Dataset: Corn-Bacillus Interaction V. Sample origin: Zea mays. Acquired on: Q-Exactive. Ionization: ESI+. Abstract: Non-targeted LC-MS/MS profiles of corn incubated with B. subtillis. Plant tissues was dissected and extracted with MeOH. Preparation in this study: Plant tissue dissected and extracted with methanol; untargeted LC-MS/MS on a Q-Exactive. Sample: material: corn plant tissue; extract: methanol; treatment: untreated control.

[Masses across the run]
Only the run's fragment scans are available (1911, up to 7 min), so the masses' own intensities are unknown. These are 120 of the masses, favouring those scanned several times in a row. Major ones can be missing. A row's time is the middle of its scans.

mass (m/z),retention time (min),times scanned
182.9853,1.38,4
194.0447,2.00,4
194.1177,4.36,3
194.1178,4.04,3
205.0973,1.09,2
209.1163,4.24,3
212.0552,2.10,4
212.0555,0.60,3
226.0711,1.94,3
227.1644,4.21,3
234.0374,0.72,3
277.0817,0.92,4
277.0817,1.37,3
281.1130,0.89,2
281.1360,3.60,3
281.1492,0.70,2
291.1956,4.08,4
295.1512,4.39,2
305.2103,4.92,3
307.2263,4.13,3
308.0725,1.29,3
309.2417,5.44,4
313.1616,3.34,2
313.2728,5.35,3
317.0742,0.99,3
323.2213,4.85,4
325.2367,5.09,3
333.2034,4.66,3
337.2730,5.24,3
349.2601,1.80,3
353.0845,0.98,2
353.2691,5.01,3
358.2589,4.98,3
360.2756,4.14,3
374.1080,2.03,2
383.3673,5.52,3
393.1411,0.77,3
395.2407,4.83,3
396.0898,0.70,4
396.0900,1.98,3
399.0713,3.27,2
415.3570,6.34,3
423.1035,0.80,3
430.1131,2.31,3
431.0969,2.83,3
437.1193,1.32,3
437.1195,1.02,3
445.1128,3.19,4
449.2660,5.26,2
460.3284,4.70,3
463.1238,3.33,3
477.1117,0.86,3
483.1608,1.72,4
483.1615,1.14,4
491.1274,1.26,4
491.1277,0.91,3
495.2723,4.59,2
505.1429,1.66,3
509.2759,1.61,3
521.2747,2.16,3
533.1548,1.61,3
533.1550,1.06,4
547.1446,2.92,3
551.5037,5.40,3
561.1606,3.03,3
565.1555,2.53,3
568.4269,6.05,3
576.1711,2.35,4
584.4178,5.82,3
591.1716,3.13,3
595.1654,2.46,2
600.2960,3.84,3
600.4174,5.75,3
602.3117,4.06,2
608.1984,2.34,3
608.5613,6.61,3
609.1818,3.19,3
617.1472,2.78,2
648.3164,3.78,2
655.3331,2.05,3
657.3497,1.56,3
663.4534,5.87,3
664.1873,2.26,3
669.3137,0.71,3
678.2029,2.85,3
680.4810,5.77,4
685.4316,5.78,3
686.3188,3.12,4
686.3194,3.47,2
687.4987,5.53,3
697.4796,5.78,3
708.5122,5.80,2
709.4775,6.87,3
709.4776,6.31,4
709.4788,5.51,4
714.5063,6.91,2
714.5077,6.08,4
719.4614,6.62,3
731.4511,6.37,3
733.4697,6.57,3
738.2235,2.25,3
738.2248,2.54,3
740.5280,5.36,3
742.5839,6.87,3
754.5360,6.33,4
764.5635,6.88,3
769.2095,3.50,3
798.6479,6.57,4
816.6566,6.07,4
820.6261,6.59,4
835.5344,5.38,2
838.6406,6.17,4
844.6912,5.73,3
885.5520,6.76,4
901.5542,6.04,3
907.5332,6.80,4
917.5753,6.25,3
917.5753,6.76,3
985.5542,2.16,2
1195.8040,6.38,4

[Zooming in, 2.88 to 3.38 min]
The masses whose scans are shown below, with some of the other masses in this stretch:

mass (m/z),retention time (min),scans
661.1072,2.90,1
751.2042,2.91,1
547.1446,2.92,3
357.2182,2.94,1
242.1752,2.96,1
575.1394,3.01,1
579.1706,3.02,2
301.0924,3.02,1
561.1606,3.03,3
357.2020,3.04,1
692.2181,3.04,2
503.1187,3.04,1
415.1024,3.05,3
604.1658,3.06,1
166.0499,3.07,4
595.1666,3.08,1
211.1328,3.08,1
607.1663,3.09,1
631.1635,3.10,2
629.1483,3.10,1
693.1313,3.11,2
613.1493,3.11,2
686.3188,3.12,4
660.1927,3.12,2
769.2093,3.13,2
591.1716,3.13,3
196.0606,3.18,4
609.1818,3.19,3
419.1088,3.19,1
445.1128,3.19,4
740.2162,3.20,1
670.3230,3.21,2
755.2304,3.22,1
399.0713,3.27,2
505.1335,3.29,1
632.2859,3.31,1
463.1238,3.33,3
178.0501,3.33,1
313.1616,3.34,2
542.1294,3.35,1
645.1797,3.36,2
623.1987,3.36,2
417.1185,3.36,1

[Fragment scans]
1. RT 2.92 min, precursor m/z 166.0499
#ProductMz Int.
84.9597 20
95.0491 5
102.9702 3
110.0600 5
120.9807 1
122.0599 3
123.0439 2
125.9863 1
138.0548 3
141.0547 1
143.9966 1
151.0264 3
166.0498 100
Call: Probably not a sample metabolite as such: calcium adduct ion, CaC2H12N3O3+.

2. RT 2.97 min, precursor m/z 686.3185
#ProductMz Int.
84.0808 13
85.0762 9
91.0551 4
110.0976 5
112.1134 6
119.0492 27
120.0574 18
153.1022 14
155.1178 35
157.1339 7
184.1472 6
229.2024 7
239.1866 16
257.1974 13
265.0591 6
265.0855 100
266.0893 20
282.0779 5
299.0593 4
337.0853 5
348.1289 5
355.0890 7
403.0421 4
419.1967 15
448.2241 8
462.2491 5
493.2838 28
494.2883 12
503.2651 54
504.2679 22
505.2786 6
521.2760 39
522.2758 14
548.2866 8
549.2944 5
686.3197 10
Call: Low-mass fragments fit 157.1339 C8H17N2O+, 85.0762 C4H9N2+, 84.0808 C5H10N+.

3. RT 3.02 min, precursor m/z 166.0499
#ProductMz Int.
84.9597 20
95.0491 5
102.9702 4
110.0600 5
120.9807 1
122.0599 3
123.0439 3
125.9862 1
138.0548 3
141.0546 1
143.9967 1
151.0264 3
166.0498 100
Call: Probably not a sample metabolite as such: calcium adduct ion, CaC2H12N3O3+.

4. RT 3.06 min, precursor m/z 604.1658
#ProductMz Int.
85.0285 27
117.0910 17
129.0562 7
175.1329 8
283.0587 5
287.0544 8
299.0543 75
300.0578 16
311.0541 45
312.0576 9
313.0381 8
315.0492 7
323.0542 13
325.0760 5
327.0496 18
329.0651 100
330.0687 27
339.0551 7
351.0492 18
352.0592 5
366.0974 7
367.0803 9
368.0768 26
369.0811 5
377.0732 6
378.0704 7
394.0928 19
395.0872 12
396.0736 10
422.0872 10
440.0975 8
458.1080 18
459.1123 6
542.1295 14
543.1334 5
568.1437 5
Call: Best ion formula, uncertain: C28H30NO14+.
Fragment ions:
85.0285: C4H5O2+
117.0910: C6H13O2+
175.1329: C9H19O3+
283.0587: C16H11O5+
287.0544: C15H11O6+
299.0543: C16H11O6+
311.0541: C17H11O6+
315.0492: C16H11O7+
323.0542: C18H11O6+
325.0760: C11H17O11+
327.0496: C17H11O7+
329.0651: C17H13O7+
339.0551: C11H15O12+
351.0492: C19H11O7+
366.0974: C20H16NO6+
367.0803: C20H15O7+
368.0768: C19H14NO7+
377.0732: C14H17O12+
394.0928: C21H16NO7+
422.0872: C22H16NO8+ (loss of C6H14O6)
440.0975: C22H18NO9+ (loss of C6H12O5)
458.1080: C22H20NO10+ (loss of C6H10O4)
542.1295: C26H24NO12+ (loss of C2H6O2)
568.1437: C28H26NO12+ (loss of 2 H2O)

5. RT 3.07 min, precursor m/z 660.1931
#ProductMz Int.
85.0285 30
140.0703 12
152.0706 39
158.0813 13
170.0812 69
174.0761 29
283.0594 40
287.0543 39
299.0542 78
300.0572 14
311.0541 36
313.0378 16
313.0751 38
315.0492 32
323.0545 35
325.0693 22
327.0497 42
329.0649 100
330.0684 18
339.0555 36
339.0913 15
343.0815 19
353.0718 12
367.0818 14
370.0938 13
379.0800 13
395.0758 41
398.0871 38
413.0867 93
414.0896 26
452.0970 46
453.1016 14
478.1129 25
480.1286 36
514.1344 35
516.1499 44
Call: Tentative formulas, best first: C31H34NO15+, score 0.75. If C31H34NO15+: assigned product ions: 516.1499 C25H26NO11+, 514.1344 C25H24NO11+, 480.1286 C25H22NO9+, 478.1129 C25H20NO9+, 452.0970 C23H18NO9+, 413.0867 C21H17O9+, 398.0871 C20H16NO8+, 395.0758 C21H15O8+, 379.0800 C21H15O7+, 370.0938 C19H16NO7+, 367.0818 C20H15O7+, 353.0718 C12H17O12+, 343.0815 C18H15O7+, 339.0913 C12H19O11+, 339.0555 C11H15O12+, 329.0649 C17H13O7+, 327.0497 C17H11O7+, 325.0693 C18H13O6+, 323.0545 C18H11O6+, 315.0492 C16H11O7+, 313.0751 C10H17O11+, 311.0541 C17H11O6+, 299.0542 C16H11O6+, 287.0543 C15H11O6+, 283.0594 C16H11O5+, 174.0761 C7H12NO4+, 170.0812 C8H12NO3+, 158.0813 C7H12NO3+, 152.0706 C8H10NO2+, 85.0285 C4H5O2+. Precursor loses C6H10O4 to 514.1344, C6H12O6 to 480.1286.

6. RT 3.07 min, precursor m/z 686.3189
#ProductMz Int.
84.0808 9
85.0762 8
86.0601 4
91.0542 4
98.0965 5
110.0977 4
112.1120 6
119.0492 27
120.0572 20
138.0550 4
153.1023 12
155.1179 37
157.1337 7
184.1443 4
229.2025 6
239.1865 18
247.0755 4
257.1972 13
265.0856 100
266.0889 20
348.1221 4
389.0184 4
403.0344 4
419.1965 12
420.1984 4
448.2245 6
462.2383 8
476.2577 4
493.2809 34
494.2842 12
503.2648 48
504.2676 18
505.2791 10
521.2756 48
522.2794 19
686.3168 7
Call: Tentative formulas, best first: C38H48N5O3S2+, score 0.15. Low-mass fragments fit 157.1337 C8H17N2O+, 155.1179 C8H15N2O+, 153.1023 C8H13N2O+, 112.1120 C7H14N+, 85.0762 C4H9N2+, 84.0808 C5H10N+.

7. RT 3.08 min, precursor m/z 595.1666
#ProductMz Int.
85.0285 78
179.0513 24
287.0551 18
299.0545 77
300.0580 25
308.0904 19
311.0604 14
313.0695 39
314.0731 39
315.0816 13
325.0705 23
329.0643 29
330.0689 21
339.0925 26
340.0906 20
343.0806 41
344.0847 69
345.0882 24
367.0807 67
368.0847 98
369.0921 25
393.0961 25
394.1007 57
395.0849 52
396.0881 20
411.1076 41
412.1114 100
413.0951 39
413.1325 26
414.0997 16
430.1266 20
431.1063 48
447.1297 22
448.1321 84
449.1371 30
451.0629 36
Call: The ion is C27H31O15+.

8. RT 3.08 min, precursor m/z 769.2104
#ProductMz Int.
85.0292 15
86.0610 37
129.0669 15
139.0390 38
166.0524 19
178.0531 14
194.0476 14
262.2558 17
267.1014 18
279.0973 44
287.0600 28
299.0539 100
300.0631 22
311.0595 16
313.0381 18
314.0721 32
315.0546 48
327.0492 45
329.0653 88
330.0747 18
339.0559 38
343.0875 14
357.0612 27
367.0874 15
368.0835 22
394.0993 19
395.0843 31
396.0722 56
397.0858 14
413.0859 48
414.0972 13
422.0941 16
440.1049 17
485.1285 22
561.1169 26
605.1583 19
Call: Low-mass fragments fit 139.0390 C7H7O3+, 85.0292 C4H5O2+.

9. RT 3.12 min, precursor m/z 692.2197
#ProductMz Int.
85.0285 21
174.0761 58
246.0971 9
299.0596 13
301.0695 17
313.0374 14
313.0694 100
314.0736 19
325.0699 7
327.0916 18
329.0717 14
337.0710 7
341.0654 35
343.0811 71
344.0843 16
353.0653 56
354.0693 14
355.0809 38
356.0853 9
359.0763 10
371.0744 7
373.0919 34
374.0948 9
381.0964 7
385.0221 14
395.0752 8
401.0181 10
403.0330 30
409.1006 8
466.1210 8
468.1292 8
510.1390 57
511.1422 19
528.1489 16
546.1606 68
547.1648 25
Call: C32H38NO16+; most likely C32H37NO16 as [M+H]+. No structure assigned.
Fragment ions:
85.0285: C4H5O2+
174.0761: C7H12NO4+
246.0971: C10H16NO6+
299.0596: C9H15O11+
301.0695: C16H13O6+
313.0694: C17H13O6+
325.0699: C18H13O6+
327.0916: C11H19O11+
329.0717: C10H17O12+
337.0710: C19H13O6+
341.0654: C18H13O7+
343.0811: C18H15O7+
353.0653: C19H13O7+
355.0809: C19H15O7+
359.0763: C18H15O8+
371.0744: C19H15O8+
373.0919: C19H17O8+
381.0964: C21H17O7+
395.0752: C21H15O8+
401.0181: C11H13O16+
466.1210: C17H24NO14+
468.1292: C24H22NO9+
510.1390: C26H24NO10+ (loss of C6H14O6)
528.1489: C26H26NO11+ (loss of C6H12O5)
546.1606: C26H28NO12+ (loss of C6H10O4)

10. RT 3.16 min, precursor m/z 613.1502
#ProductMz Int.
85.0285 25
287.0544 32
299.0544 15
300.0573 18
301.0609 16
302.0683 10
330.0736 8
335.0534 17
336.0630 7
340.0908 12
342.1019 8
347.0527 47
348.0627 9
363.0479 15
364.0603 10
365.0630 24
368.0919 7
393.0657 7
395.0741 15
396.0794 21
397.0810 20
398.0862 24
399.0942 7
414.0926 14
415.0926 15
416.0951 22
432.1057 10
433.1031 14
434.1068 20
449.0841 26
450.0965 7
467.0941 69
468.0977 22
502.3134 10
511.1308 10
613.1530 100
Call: C28H30NaO14+; most likely C28H30O14 as [M+Na]+. No structure assigned.
Fragment ions:
85.0285: C4H5O2+
287.0544: C15H11O6+
299.0544: C16H11O6+
330.0736: C17H14O7+•
336.0630: C19H12O6+•
340.0908: C17H17NaO6+•
347.0527: C18H12NaO6+
348.0627: C20H12O6+•
365.0630: C18H14NaO7+
396.0794: C19H17NaO8+•
398.0862: C17H18O11+•
399.0942: C17H19O11+
416.0951: C17H20O12+•
432.1057: C21H20O10+•
434.1068: C17H22O13+•
449.0841: C22H18NaO9+ (loss of C6H12O5)
450.0965: C15H23NaO14+•
467.0941: C22H20NaO10+ (loss of C6H10O4)
613.1530: C28H30NaO14+ precursor

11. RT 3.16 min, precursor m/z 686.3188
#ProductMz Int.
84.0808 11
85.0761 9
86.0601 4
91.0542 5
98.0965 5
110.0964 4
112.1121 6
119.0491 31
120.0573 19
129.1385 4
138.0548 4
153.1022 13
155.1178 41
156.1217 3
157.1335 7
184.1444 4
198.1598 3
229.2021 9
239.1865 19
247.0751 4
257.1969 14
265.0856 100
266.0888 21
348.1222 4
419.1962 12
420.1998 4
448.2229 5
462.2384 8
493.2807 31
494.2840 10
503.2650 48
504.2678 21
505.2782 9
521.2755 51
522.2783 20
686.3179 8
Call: Tentative formulas, best first: C38H48N5O3S2+, score 0.15. Low-mass fragments fit 157.1335 C8H17N2O+, 112.1121 C7H14N+, 98.0965 C6H12N+, 85.0761 C4H9N2+, 84.0808 C5H10N+.

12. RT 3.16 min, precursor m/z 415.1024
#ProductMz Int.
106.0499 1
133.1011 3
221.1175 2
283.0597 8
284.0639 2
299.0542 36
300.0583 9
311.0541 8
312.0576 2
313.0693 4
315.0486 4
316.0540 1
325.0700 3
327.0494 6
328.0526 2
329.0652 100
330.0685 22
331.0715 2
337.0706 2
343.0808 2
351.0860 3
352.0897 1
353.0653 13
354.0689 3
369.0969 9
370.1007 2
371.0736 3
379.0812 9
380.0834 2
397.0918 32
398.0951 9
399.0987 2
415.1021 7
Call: The ion is C21H19O9+. Likely class: Flavonoids.
Fragment ions:
283.0597: C16H11O5+ (loss of C5H8O4)
299.0542: C16H11O6+ (loss of C5H8O3)
311.0541: C17H11O6+ (loss of C4H8O3)
313.0693: C17H13O6+ (loss of C4H6O3)
315.0486: C16H11O7+ (loss of C5H8O2)
327.0494: C17H11O7+ (loss of C4H8O2)
329.0652: C17H13O7+ (loss of C4H6O2)
353.0653: C19H13O7+ (loss of C2H6O2)
369.0969: C20H17O7+ (loss of CH2O2)
379.0812: C21H15O7+ (loss of 2 H2O)
397.0918: C21H17O8+ (loss of H2O)
415.1021: C21H19O9+ precursor

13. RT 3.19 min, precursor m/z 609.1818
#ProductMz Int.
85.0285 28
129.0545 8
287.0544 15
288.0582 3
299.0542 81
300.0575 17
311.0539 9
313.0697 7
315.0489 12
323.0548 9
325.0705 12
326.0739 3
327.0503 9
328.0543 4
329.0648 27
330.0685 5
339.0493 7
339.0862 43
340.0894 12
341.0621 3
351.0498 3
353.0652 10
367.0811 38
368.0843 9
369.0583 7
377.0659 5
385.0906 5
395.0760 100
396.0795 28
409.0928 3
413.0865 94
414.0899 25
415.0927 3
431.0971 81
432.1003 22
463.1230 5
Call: C28H33O15+; most likely C28H32O15 as [M+H]+. No structure assigned.
Fragment ions:
85.0285: C4H5O2+
129.0545: C6H9O3+
287.0544: C15H11O6+
299.0542: C16H11O6+
311.0539: C17H11O6+
313.0697: C17H13O6+
315.0489: C16H11O7+
323.0548: C18H11O6+
325.0705: C18H13O6+
327.0503: C17H11O7+
329.0648: C17H13O7+
339.0493: C18H11O7+
339.0862: C19H15O6+
353.0652: C19H13O7+
367.0811: C20H15O7+
385.0906: C20H17O8+
413.0865: C21H17O9+ (loss of C7H16O6)
431.0971: C21H19O10+ (loss of C7H14O5)
463.1230: C22H23O11+ (loss of C6H10O4)

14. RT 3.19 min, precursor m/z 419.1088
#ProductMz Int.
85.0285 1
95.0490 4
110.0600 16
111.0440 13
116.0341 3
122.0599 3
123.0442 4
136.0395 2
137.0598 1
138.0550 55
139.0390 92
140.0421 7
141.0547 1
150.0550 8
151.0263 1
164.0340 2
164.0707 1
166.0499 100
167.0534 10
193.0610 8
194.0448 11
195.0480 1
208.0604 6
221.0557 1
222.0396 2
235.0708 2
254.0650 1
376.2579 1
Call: Tentative formulas, best first: C19H19N2O9+, score 0.53. Top candidate: [M+H]+ of C19H18N2O9. If C19H19N2O9+: peaks explained: 208.0604 C10H10NO4+, 194.0448 C9H8NO4+, 193.0610 C9H9N2O3+, 166.0499 C8H8NO3+, 150.0550 C8H8NO2+, 139.0390 C7H7O3+, 138.0550 C7H8NO2+, 123.0442 C7H7O2+, 111.0440 C6H7O2+, 110.0600 C6H8NO+.

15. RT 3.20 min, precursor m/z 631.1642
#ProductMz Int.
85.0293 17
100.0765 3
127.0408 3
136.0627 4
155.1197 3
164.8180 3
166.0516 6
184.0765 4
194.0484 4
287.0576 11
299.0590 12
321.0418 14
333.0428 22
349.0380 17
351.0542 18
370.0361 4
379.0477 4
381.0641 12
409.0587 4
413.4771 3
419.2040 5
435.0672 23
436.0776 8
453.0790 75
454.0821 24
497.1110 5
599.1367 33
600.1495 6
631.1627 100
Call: C28H32NaO15+; most likely C28H32O15 as [M+Na]+. No structure assigned.
Fragment ions:
85.0293: C4H5O2+
299.0590: C7H16NaO11+
321.0418: C9H14NaO11+
333.0428: C10H14NaO11+
349.0380: C10H14NaO12+
379.0477: C11H16NaO13+
381.0641: C11H18NaO13+
409.0587: C12H18NaO14+
435.0672: C21H16NaO9+ (loss of C7H16O6)
436.0776: C21H17NaO9+•
453.0790: C21H18NaO10+ (loss of C7H14O5)
599.1367: C27H28NaO14+ (loss of CH4O)
631.1627: C28H32NaO15+ precursor

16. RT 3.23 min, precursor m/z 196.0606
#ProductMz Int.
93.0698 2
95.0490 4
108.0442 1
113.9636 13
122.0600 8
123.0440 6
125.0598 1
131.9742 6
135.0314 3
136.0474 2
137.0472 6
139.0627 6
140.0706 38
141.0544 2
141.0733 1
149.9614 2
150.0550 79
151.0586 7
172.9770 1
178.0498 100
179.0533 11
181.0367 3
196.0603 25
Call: C9H10NO4+; most likely C9H9NO4 as [M+H]+. No structure assigned.
Candidates for C9H9NO4 [M+H]+, with the chance of each:
2-Hydroxy-7-methoxy-2H-1,4-benzoxazin-3(4H)-one, COc1ccc2c(c1)OC(O)C(=O)N2 0.42
not listed 0.58
Fragment ions:
122.0600: C7H8NO+ (loss of C2H2O3)
123.0440: C7H7O2+ (loss of C2H3NO2)
140.0706: C7H10NO2+ (loss of C2O2)
150.0550: C8H8NO2+ (loss of CH2O2)
178.0498: C9H8NO3+ (loss of H2O)
196.0603: C9H10NO4+ precursor

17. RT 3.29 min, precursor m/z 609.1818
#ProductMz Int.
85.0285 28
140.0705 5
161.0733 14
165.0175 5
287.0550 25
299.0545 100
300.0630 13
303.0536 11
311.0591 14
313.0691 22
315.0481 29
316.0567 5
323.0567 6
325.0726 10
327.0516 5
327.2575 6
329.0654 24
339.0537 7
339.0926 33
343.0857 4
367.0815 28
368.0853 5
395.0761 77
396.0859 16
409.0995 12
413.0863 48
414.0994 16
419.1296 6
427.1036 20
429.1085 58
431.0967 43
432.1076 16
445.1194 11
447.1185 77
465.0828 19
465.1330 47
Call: Tentatively Diosmin, COc1ccc(-c2cc(=O)c3c(O)cc(OC4OC(COC5OC(C)C(O)C(O)C5O)C(O)C(O)C4O)cc3o2)cc1O or a related isomer (C28H32O15, [M+H]+). Likely class: Flavonoids.
Fragment ions:
85.0285: C4H5O2+
165.0175: C8H5O4+
287.0550: C15H11O6+
299.0545: C16H11O6+
300.0630: C16H12O6+•
313.0691: C17H13O6+
323.0567: C18H11O6+
327.0516: C17H11O7+
329.0654: C17H13O7+
339.0926: C12H19O11+
343.0857: C11H19O12+
367.0815: C20H15O7+
396.0859: C21H16O8+•
409.0995: C15H21O13+
413.0863: C21H17O9+ (loss of C7H16O6)
414.0994: C14H22O14+•
427.1036: C22H19O9+ (loss of C6H14O6)
431.0967: C21H19O10+ (loss of C7H14O5)
445.1194: C15H25O15+ (loss of C13H8)

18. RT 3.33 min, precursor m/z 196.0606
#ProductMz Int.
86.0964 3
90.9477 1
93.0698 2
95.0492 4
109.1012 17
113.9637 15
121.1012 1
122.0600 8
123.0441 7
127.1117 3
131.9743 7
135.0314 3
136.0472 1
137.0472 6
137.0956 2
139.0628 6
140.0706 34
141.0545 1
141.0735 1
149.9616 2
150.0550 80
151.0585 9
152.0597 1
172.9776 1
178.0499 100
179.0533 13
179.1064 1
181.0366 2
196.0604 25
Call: C9H10NO4+; most likely C9H9NO4 as [M+H]+. No structure assigned.
Candidates for C9H9NO4 [M+H]+, with the chance of each:
2-Hydroxy-7-methoxy-2H-1,4-benzoxazin-3(4H)-one, COc1ccc2c(c1)OC(O)C(=O)N2 0.42
not listed 0.58
Fragment ions:
95.0492: C6H7O+ (loss of C3H3NO3)
122.0600: C7H8NO+ (loss of C2H2O3)
123.0441: C7H7O2+ (loss of C2H3NO2)
140.0706: C7H10NO2+ (loss of C2O2)
150.0550: C8H8NO2+ (loss of CH2O2)
178.0499: C9H8NO3+ (loss of H2O)
196.0604: C9H10NO4+ precursor

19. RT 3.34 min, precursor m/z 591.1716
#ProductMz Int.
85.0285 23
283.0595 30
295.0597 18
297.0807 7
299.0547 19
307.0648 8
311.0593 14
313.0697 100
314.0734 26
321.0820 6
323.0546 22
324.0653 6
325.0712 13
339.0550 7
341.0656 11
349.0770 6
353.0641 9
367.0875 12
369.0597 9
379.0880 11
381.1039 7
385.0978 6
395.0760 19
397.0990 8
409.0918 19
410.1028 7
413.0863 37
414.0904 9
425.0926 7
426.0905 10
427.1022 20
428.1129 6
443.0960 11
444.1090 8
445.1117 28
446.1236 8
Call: Appears at about the same time as scan 17, and together they fit one molecule, C28H32O15, as [M+H]+ there and [M+H-H2O]+ here. The ion is then C28H31O14+.
Fragment ions:
85.0285: C4H5O2+
283.0595: C16H11O5+
295.0597: C17H11O5+
297.0807: C10H17O10+
299.0547: C16H11O6+
307.0648: C11H15O10+
311.0593: C10H15O11+
313.0697: C17H13O6+
321.0820: C12H17O10+
323.0546: C18H11O6+
325.0712: C18H13O6+
339.0550: C11H15O12+
341.0656: C18H13O7+
349.0770: C13H17O11+
353.0641: C19H13O7+
367.0875: C13H19O12+
369.0597: C19H13O8+
379.0880: C14H19O12+
381.1039: C14H21O12+
385.0978: C13H21O13+
395.0760: C21H15O8+ (loss of C7H16O6)
397.0990: C14H21O13+ (loss of C14H10O)
409.0918: C22H17O8+ (loss of C6H14O6)
413.0863: C21H17O9+ (loss of C7H14O5)
425.0926: C15H21O14+ (loss of C13H10)
427.1022: C22H19O9+ (loss of C6H12O5)
443.0960: C22H19O10+ (loss of C6H12O4)
445.1117: C22H21O10+ (loss of C6H10O4)

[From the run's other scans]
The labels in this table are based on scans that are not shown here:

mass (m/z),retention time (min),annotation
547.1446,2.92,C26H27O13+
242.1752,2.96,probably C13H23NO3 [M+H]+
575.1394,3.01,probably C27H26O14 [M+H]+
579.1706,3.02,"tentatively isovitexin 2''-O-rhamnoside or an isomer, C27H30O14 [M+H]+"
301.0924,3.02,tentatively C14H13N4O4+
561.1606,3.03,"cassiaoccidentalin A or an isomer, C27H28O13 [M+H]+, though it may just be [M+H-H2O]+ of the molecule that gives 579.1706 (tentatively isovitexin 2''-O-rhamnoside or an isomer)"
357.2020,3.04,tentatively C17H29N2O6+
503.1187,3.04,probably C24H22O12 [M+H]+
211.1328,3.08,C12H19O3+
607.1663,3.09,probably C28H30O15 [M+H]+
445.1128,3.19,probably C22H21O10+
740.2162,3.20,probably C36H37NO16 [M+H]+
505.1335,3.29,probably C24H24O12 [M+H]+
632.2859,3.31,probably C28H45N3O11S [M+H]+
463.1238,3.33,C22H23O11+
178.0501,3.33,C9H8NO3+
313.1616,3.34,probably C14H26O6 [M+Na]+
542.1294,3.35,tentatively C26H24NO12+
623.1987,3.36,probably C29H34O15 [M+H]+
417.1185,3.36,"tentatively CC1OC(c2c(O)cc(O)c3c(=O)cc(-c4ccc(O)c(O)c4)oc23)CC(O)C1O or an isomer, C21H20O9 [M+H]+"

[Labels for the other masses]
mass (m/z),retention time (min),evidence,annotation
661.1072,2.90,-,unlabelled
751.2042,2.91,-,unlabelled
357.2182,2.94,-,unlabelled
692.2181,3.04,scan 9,probably C32H37NO16 [M+H]+
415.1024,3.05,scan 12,C21H19O9+
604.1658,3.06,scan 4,tentatively C28H30NO14+
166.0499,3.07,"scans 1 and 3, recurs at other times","probably a calcium adduct ion (perhaps background, or a peak's tail)"
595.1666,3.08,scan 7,probably C27H31O15+
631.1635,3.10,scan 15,probably C28H32O15 [M+Na]+
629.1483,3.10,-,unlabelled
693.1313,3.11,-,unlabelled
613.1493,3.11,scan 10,probably C28H30O14 [M+Na]+
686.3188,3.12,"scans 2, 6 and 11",unlabelled
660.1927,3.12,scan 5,unlabelled
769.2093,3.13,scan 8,unlabelled
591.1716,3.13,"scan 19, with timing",probably [M+H-H2O]+ of the molecule that gives 609.1818 (tentatively Diosmin or an isomer)
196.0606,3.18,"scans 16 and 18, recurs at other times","probably C9H9NO4 [M+H]+ (perhaps background, or a peak's tail)"
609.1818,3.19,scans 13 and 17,"tentatively Diosmin or an isomer, C28H32O15 [M+H]+"
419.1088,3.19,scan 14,unlabelled
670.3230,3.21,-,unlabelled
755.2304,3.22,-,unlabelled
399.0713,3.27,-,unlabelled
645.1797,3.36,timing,probably [M+Na]+ of the molecule that gives 623.1987 (C29H34O15)

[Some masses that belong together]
- At 3.19 min, 2 masses probably come from one molecule, tentatively Diosmin or an isomer (C28H32O15): 609.1818 [M+H]+ and 591.1716 [M+H-H2O]+.
- At 3.36 min, 2 masses probably come from one molecule, C29H34O15: 623.1987 [M+H]+ and 645.1797 [M+Na]+.